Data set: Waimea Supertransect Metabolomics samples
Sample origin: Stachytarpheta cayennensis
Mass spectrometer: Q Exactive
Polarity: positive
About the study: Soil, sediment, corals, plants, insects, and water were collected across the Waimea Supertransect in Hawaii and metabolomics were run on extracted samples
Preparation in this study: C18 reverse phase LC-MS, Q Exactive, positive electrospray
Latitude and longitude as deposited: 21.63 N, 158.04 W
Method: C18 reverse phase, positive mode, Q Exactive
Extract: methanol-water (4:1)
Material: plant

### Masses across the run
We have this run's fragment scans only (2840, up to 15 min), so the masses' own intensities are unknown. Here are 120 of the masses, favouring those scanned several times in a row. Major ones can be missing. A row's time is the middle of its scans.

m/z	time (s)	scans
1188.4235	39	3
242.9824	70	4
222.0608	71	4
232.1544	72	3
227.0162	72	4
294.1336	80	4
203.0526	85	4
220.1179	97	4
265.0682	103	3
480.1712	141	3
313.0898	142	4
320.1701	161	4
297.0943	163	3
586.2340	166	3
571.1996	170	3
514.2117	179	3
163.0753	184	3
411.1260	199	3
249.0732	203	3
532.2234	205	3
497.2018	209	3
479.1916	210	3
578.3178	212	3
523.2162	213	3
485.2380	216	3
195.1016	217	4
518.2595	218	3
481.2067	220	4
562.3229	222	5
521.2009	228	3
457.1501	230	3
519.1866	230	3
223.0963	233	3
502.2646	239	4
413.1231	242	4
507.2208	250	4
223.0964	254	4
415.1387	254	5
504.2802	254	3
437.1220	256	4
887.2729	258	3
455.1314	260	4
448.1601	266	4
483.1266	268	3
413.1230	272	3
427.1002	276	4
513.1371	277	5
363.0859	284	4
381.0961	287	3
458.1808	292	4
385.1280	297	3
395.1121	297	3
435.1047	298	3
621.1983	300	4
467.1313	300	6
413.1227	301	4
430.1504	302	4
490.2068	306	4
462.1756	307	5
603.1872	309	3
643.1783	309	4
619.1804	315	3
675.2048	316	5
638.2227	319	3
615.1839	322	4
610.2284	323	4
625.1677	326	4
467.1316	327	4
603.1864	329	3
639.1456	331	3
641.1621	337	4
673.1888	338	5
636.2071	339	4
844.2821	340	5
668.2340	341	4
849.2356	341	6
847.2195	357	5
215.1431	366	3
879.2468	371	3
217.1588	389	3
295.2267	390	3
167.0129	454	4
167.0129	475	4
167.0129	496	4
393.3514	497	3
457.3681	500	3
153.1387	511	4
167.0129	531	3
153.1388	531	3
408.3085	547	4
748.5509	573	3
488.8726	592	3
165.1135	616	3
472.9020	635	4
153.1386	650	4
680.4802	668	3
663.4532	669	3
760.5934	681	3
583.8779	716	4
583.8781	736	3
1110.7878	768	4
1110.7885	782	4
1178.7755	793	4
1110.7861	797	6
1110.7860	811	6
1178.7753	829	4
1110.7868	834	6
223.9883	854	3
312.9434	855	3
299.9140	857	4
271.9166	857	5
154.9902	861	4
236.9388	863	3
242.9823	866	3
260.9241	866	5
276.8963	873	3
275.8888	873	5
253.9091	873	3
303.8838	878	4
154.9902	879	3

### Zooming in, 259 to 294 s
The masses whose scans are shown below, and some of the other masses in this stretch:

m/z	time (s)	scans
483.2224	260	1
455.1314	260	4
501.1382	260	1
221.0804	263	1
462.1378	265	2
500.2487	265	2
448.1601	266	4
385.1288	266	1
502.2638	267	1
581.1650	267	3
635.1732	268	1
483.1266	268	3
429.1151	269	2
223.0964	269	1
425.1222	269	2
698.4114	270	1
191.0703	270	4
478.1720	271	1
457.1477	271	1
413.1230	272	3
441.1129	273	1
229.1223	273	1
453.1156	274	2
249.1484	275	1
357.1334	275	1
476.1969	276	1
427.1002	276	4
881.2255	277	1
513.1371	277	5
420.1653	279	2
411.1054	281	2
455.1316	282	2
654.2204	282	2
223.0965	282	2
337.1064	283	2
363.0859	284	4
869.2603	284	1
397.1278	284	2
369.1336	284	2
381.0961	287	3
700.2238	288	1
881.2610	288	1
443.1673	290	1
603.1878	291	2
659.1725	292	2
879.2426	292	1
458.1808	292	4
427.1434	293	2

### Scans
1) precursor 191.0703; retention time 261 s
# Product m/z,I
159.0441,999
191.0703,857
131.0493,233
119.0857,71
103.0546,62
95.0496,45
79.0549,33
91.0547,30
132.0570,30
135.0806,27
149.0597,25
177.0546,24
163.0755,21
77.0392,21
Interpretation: Composition C11H11O3+; not identified further.
Peak formulas, by exact mass: 95.0496 C6H7O+ (loss of C5H4O2) | 103.0546 C8H7+ (loss of C3H4O3) | 119.0857 C9H11+ (loss of C2O3) | 131.0493 C9H7O+ (loss of C2H4O2) | 159.0441 C10H7O2+ (loss of CH4O) | 191.0703 C11H11O3+ precursor

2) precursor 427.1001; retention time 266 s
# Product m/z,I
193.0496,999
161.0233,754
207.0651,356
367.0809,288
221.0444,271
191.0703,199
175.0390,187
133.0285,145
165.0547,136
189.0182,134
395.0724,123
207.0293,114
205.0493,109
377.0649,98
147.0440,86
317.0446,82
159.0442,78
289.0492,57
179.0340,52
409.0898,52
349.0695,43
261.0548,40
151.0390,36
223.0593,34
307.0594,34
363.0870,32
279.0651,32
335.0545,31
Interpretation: Formula candidates: C20H20NaO9+ 0.61. Top candidate: [M+Na]+ of C20H20O9. Under C20H20NaO9+: fragment formulas: 409.0898 C20H18NaO8+, 349.0695 C18H14NaO6+, 261.0548 C17H9O3+, 221.0444 C11H9O5+, 207.0651 C11H11O4+, 207.0293 C10H7O5+, 205.0493 C11H9O4+, 193.0496 C10H9O4+, 191.0703 C11H11O3+, 179.0340 C9H7O4+, 175.0390 C10H7O3+, 165.0547 C9H9O3+, 161.0233 C9H5O3+, 159.0442 C10H7O2+, 147.0440 C9H7O2+, 133.0285 C8H5O2+. Mass differences fit C2H4O2 to 367.0809.

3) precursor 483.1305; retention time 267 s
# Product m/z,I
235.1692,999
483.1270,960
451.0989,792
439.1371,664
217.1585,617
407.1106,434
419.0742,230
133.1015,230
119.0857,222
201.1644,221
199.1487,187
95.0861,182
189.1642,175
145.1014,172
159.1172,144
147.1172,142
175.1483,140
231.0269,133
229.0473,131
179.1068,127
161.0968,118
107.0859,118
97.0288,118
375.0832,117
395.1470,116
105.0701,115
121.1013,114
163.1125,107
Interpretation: Low-mass fragments fit 163.1125 C11H15O+, 159.1172 C12H15+, 147.1172 C11H15+, 145.1014 C11H13+, 133.1015 C10H13+, 121.1013 C9H13+, 119.0857 C9H11+, 107.0859 C8H11+, 105.0701 C8H9+, 97.0288 C5H5O2+, 95.0861 C7H11+.

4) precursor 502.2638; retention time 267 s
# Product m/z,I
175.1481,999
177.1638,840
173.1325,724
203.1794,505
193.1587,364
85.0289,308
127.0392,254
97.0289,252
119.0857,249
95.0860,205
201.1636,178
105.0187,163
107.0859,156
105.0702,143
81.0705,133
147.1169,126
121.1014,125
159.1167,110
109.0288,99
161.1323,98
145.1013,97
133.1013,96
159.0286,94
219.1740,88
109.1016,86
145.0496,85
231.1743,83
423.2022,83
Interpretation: Tentative composition C24H40NO10+.
Peak formulas, by exact mass: 81.0705 C6H9+ | 85.0289 C4H5O2+ | 95.0860 C7H11+ | 97.0289 C5H5O2+ | 105.0187 C3H5O4+ | 105.0702 C8H9+ | 107.0859 C8H11+ | 109.0288 C6H5O2+ | 109.1016 C8H13+ | 119.0857 C9H11+ | 121.1014 C9H13+ | 127.0392 C6H7O3+ | 133.1013 C10H13+ | 145.0496 C6H9O4+ | 145.1013 C11H13+ | 147.1169 C11H15+ | 159.0286 C6H7O5+ | 159.1167 C12H15+ | 161.1323 C12H17+ | 173.1325 C13H17+ | 175.1481 C13H19+ | 177.1638 C13H21+ | 193.1587 C13H21O+ | 201.1636 C15H21+ | 203.1794 C15H23+ | 219.1740 C15H23O+ | 231.1743 C16H23O+ | 423.2022 C22H31O8+

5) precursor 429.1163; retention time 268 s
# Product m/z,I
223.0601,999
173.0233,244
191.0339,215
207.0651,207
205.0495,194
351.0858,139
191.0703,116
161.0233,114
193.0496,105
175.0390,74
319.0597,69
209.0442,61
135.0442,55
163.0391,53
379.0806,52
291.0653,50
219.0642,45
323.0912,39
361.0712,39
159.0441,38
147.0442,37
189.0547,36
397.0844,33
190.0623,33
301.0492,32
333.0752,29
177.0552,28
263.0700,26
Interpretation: Likely metal adduct ion.

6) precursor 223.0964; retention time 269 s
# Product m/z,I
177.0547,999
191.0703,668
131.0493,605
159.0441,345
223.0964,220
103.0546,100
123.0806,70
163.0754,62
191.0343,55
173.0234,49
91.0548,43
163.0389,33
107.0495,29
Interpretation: C12H15O4+; most likely C12H14O4 as [M+H]+. No structure assigned.
Peak formulas, by exact mass: 91.0548 C7H7+ | 103.0546 C8H7+ | 123.0806 C8H11O+ | 131.0493 C9H7O+ (loss of C3H8O3) | 159.0441 C10H7O2+ | 163.0754 C10H11O2+ (loss of C2H4O2) | 177.0547 C10H9O3+ (loss of C2H6O) | 191.0703 C11H11O3+ (loss of CH4O) | 223.0964 C12H15O4+ precursor
Candidates for C12H14O4 [M+H]+, with the chance of each: 0.06 dimethyl 2-benzylpropanedioate, COC(=O)C(Cc1ccccc1)C(=O)OC | 0.04 dimethyl 3,3a,6,6a-tetrahydropentalene-1,4-dicarboxylate, COC(=O)C1=CCC2C(C(=O)OC)=CCC12 | 0.90 none of these

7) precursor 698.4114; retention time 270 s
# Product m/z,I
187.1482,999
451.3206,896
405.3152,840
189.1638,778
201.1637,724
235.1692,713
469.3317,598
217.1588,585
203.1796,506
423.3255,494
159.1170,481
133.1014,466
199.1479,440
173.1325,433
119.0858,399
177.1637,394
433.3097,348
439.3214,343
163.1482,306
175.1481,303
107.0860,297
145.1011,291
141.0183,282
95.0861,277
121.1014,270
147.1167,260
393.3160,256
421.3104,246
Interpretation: C36H60NO12+; most likely C36H56O12 as [M+NH4]+. No structure assigned.
Peak formulas, by exact mass: 95.0861 C7H11+ | 107.0860 C8H11+ | 119.0858 C9H11+ | 121.1014 C9H13+ | 133.1014 C10H13+ | 141.0183 C6H5O4+ | 145.1011 C11H13+ | 147.1167 C11H15+ | 159.1170 C12H15+ | 163.1482 C12H19+ | 173.1325 C13H17+ | 175.1481 C13H19+ | 177.1637 C13H21+ | 187.1482 C14H19+ | 189.1638 C14H21+ | 199.1479 C15H19+ | 201.1637 C15H21+ | 203.1796 C15H23+ | 217.1588 C15H21O+ | 235.1692 C15H23O2+ | 393.3160 C28H41O+ | 423.3255 C29H43O2+ | 439.3214 C29H43O3+ | 469.3317 C30H45O4+

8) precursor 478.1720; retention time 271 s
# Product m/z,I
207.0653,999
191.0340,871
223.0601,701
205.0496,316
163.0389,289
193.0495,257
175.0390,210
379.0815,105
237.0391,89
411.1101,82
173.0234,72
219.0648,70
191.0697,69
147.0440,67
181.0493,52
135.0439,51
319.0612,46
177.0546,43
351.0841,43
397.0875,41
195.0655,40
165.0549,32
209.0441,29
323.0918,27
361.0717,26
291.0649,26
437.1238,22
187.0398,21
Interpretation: C23H28NO10+; most likely C23H24O10 as [M+NH4]+. No structure assigned.
Peak formulas, by exact mass: 135.0439 C8H7O2+ | 147.0440 C9H7O2+ | 163.0389 C9H7O3+ | 175.0390 C10H7O3+ | 177.0546 C10H9O3+ | 181.0493 C9H9O4+ | 191.0340 C10H7O4+ | 191.0697 C11H11O3+ | 193.0495 C10H9O4+ | 205.0496 C11H9O4+ | 207.0653 C11H11O4+ | 219.0648 C12H11O4+ | 223.0601 C11H11O5+ | 237.0391 C11H9O6+ | 379.0815 C21H15O7+

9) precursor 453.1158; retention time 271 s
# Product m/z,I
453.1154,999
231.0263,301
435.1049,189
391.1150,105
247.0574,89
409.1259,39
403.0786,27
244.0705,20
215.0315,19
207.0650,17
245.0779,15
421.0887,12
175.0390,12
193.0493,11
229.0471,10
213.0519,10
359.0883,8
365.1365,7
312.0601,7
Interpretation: C22H22NaO9+; most likely C22H22O9 as [M+Na]+. No structure assigned.
Peak formulas, by exact mass: 207.0650 C11H11O4+ | 215.0315 C10H8NaO4+ | 231.0263 C10H8NaO5+ | 247.0574 C11H12NaO5+ | 391.1150 C21H20NaO6+ (loss of CH2O3) | 409.1259 C21H22NaO7+ (loss of CO2) | 435.1049 C22H20NaO8+ (loss of H2O) | 453.1154 C22H22NaO9+ precursor

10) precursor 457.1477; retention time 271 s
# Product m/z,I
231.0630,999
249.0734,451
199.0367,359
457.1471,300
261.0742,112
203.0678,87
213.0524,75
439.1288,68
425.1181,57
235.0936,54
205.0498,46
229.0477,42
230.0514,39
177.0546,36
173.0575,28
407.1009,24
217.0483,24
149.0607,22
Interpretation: C22H26NaO9+; most likely C22H26O9 as [M+Na]+. No structure assigned.
Peak formulas, by exact mass: 199.0367 C10H8NaO3+ | 203.0678 C10H12NaO3+ | 205.0498 C11H9O4+ | 213.0524 C11H10NaO3+ | 229.0477 C11H10NaO4+ | 231.0630 C11H12NaO4+ | 235.0936 C11H16NaO4+ | 249.0734 C11H14NaO5+ | 261.0742 C12H14NaO5+ | 457.1471 C22H26NaO9+ precursor

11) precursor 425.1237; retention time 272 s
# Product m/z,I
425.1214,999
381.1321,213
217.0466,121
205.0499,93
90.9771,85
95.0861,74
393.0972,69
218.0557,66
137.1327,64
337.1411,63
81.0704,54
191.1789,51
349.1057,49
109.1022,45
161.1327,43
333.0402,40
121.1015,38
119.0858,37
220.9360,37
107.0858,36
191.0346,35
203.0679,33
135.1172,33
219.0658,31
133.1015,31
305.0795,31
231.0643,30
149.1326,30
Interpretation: Low-mass fragments fit 161.1327 C12H17+, 149.1326 C11H17+, 137.1327 C10H17+, 135.1172 C10H15+, 133.1015 C10H13+, 121.1015 C9H13+, 119.0858 C9H11+, 107.0858 C8H11+, 95.0861 C7H11+, 81.0704 C6H9+.

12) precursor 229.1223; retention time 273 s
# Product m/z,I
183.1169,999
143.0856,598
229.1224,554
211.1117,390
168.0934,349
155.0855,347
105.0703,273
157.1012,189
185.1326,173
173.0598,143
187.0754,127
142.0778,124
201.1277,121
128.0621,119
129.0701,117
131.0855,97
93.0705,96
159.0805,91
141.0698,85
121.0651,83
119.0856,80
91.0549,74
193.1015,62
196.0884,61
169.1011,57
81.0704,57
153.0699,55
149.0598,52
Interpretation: Composition C15H17O2+; not identified further.
Peak formulas, by exact mass: 81.0704 C6H9+ | 91.0549 C7H7+ | 93.0705 C7H9+ | 105.0703 C8H9+ | 119.0856 C9H11+ | 121.0651 C8H9O+ | 128.0621 C10H8+• | 129.0701 C10H9+ | 131.0855 C10H11+ (loss of C5H6O2) | 141.0698 C11H9+ (loss of C4H8O2) | 142.0778 C11H10+• | 143.0856 C11H11+ (loss of C4H6O2) | 149.0598 C9H9O2+ (loss of C6H8) | 153.0699 C12H9+ (loss of C3H8O2) | 155.0855 C12H11+ (loss of C3H6O2) | 157.1012 C12H13+ (loss of C3H4O2) | 159.0805 C11H11O+ (loss of C4H6O) | 168.0934 C13H12+• | 169.1011 C13H13+ (loss of C2H4O2) | 173.0598 C11H9O2+ (loss of C4H8) | 183.1169 C14H15+ (loss of CH2O2) | 185.1326 C14H17+ (loss of CO2) | 187.0754 C12H11O2+ (loss of C3H6) | 193.1015 C15H13+ (loss of 2 H2O) | 201.1277 C14H17O+ (loss of CO) | 211.1117 C15H15O+ (loss of H2O) | 229.1224 C15H17O2+ precursor

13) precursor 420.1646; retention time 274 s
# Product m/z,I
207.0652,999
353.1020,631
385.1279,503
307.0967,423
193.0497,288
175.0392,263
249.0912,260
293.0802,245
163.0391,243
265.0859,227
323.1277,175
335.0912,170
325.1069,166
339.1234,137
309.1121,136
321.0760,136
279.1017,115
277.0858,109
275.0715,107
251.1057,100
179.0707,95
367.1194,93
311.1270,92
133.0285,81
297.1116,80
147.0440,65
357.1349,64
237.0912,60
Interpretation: C21H26NO8+; most likely C21H22O8 as [M+NH4]+. No structure assigned.
Peak formulas, by exact mass: 133.0285 C8H5O2+ | 147.0440 C9H7O2+ | 163.0391 C9H7O3+ | 175.0392 C10H7O3+ | 179.0707 C10H11O3+ | 193.0497 C10H9O4+ | 207.0652 C11H11O4+ | 237.0912 C16H13O2+ | 275.0715 C18H11O3+ | 277.0858 C18H13O3+ | 279.1017 C18H15O3+ | 307.0967 C19H15O4+ | 309.1121 C19H17O4+ | 321.0760 C19H13O5+ | 323.1277 C20H19O4+ | 325.1069 C19H17O5+ | 335.0912 C20H15O5+ | 339.1234 C20H19O5+ | 353.1020 C20H17O6+ | 357.1349 C20H21O6+ (loss of CH5NO2) | 367.1194 C21H19O6+ (loss of 2 H2O + NH3) | 385.1279 C21H21O7+ (loss of H2O + NH3)

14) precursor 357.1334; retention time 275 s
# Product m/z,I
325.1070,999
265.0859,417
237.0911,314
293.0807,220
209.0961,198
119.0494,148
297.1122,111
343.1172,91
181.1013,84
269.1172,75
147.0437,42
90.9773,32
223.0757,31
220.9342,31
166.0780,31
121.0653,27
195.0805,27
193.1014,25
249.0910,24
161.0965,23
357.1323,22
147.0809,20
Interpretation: Composition C20H21O6+; not identified further.
Peak formulas, by exact mass: 119.0494 C8H7O+ | 147.0437 C9H7O2+ | 181.1013 C14H13+ | 209.0961 C15H13O+ | 237.0911 C16H13O2+ | 265.0859 C17H13O3+ (loss of C3H8O3) | 269.1172 C17H17O3+ (loss of C3H4O3) | 293.0807 C18H13O4+ | 297.1122 C18H17O4+ (loss of C2H4O2) | 325.1070 C19H17O5+ (loss of CH4O) | 343.1172 C19H19O6+ (loss of CH2) | 357.1323 C20H21O6+ precursor

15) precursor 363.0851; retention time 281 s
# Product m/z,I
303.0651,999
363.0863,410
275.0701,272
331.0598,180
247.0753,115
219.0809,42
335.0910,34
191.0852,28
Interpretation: Tentative composition C21H15O6+.
Peak formulas, by exact mass: 219.0809 C16H11O+ | 247.0753 C17H11O2+ | 275.0701 C18H11O3+ (loss of C3H4O3) | 303.0651 C19H11O4+ (loss of C2H4O2) | 331.0598 C20H11O5+ (loss of CH4O) | 363.0863 C21H15O6+ precursor

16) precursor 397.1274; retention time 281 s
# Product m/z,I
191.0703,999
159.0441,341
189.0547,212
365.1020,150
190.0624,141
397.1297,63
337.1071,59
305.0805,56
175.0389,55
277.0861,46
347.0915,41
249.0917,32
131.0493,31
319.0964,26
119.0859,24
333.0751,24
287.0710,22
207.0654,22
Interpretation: Composition C22H21O7+; not identified further.
Peak formulas, by exact mass: 159.0441 C10H7O2+ | 175.0389 C10H7O3+ | 189.0547 C11H9O3+ | 190.0624 C11H10O3+• | 191.0703 C11H11O3+ | 277.0861 C18H13O3+ | 305.0805 C19H13O4+ (loss of C3H8O3) | 337.1071 C20H17O5+ (loss of C2H4O2) | 347.0915 C21H15O5+ | 365.1020 C21H17O6+ (loss of CH4O) | 397.1297 C22H21O7+ precursor

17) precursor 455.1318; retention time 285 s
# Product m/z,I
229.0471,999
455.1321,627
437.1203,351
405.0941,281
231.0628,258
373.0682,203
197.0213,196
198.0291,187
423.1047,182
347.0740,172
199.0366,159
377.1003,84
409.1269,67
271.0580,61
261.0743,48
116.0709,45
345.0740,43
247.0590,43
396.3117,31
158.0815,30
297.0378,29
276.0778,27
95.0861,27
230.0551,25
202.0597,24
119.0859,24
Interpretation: C22H24NaO9+; most likely C22H24O9 as [M+Na]+. No structure assigned.
Peak formulas, by exact mass: 197.0213 C10H6NaO3+ | 198.0291 C10H7NaO3+• | 199.0366 C10H8NaO3+ | 229.0471 C11H10NaO4+ | 231.0628 C11H12NaO4+ | 247.0590 C11H12NaO5+ | 261.0743 C12H14NaO5+ | 271.0580 C13H12NaO5+ | 347.0740 C15H16NaO8+ | 377.1003 C20H18NaO6+ (loss of C2H6O3) | 409.1269 C21H22NaO7+ (loss of CH2O2) | 423.1047 C21H20NaO8+ (loss of CH4O) | 437.1203 C22H22NaO8+ (loss of H2O) | 455.1321 C22H24NaO9+ precursor

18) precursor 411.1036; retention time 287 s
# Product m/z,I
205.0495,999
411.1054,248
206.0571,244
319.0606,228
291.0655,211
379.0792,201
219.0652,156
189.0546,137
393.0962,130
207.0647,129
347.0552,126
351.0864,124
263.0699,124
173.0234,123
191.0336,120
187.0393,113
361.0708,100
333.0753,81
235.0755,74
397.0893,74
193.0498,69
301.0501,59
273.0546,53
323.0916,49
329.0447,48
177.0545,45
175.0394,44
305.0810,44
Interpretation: Formula candidates: C20H20NaO8+ 0.17. Mass differences fit CH4O to 379.0792.

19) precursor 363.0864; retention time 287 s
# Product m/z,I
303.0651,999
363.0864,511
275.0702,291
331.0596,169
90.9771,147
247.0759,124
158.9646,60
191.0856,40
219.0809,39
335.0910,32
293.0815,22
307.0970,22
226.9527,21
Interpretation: Tentative composition C21H15O6+.
Peak formulas, by exact mass: 191.0856 C15H11+ | 247.0759 C17H11O2+ | 275.0702 C18H11O3+ (loss of C3H4O3) | 303.0651 C19H11O4+ (loss of C2H4O2) | 331.0596 C20H11O5+ (loss of CH4O) | 363.0864 C21H15O6+ precursor

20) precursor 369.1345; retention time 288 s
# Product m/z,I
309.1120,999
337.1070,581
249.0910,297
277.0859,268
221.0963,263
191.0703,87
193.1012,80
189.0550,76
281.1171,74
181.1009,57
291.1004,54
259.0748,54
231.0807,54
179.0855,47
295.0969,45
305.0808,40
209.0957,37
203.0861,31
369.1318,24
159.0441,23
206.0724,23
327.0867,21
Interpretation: C21H21O6+; most likely C21H20O6 as [M+H]+. No structure assigned.
Peak formulas, by exact mass: 179.0855 C14H11+ | 181.1009 C14H13+ | 189.0550 C11H9O3+ | 191.0703 C11H11O3+ | 193.1012 C15H13+ | 221.0963 C16H13O+ | 231.0807 C17H11O+ | 249.0910 C17H13O2+ | 277.0859 C18H13O3+ (loss of C3H8O3) | 281.1171 C18H17O3+ (loss of C3H4O3) | 295.0969 C18H15O4+ (loss of C3H6O2) | 309.1120 C19H17O4+ (loss of C2H4O2) | 337.1070 C20H17O5+ (loss of CH4O) | 369.1318 C21H21O6+ precursor

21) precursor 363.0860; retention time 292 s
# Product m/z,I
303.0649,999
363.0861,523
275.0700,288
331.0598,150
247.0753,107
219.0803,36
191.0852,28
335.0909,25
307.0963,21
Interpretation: Tentative composition C21H15O6+.
Peak formulas, by exact mass: 247.0753 C17H11O2+ | 275.0700 C18H11O3+ (loss of C3H4O3) | 303.0649 C19H11O4+ (loss of C2H4O2) | 331.0598 C20H11O5+ (loss of CH4O) | 363.0861 C21H15O6+ precursor

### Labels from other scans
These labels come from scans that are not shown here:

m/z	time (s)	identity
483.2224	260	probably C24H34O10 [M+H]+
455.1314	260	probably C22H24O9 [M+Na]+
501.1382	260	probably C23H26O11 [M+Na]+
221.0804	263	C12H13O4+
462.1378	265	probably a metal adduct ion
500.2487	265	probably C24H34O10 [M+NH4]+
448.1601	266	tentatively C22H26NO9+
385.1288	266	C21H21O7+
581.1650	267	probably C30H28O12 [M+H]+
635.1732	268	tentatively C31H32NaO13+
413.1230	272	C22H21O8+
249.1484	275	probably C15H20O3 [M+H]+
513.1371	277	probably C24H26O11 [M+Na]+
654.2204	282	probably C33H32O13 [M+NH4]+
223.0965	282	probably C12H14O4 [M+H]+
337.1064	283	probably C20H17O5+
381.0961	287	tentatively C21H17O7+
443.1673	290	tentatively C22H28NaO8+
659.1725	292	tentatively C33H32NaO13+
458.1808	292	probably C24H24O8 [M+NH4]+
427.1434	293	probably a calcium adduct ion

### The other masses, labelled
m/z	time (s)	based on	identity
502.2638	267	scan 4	tentatively C24H40NO10+
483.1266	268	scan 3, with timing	probably [M+Na]+ of the molecule that gives 478.1720 (C23H24O10)
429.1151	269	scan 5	probably a metal adduct ion
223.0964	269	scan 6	probably C12H14O4 [M+H]+
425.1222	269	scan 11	unlabelled
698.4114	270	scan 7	probably C36H56O12 [M+NH4]+
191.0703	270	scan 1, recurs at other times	C11H11O3+ (perhaps background, or a peak's tail)
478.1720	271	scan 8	probably C23H24O10 [M+NH4]+
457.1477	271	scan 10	probably C22H26O9 [M+Na]+
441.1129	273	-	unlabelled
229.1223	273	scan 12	C15H17O2+
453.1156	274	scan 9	probably C22H22O9 [M+Na]+
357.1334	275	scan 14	C20H21O6+
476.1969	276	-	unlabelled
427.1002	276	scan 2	unlabelled
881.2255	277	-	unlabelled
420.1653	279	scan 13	probably C21H22O8 [M+NH4]+
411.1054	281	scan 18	unlabelled
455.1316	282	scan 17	probably C22H24O9 [M+Na]+
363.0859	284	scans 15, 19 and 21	tentatively C21H15O6+
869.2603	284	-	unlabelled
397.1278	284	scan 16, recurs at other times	C22H21O7+ (perhaps background, or a peak's tail)
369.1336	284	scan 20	probably C21H20O6 [M+H]+
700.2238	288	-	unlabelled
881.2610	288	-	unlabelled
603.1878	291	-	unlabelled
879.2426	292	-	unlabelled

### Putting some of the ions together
- At 271 s, 2 masses probably come from one molecule, C23H24O10: 478.1720 [M+NH4]+ and 483.1266 [M+Na]+.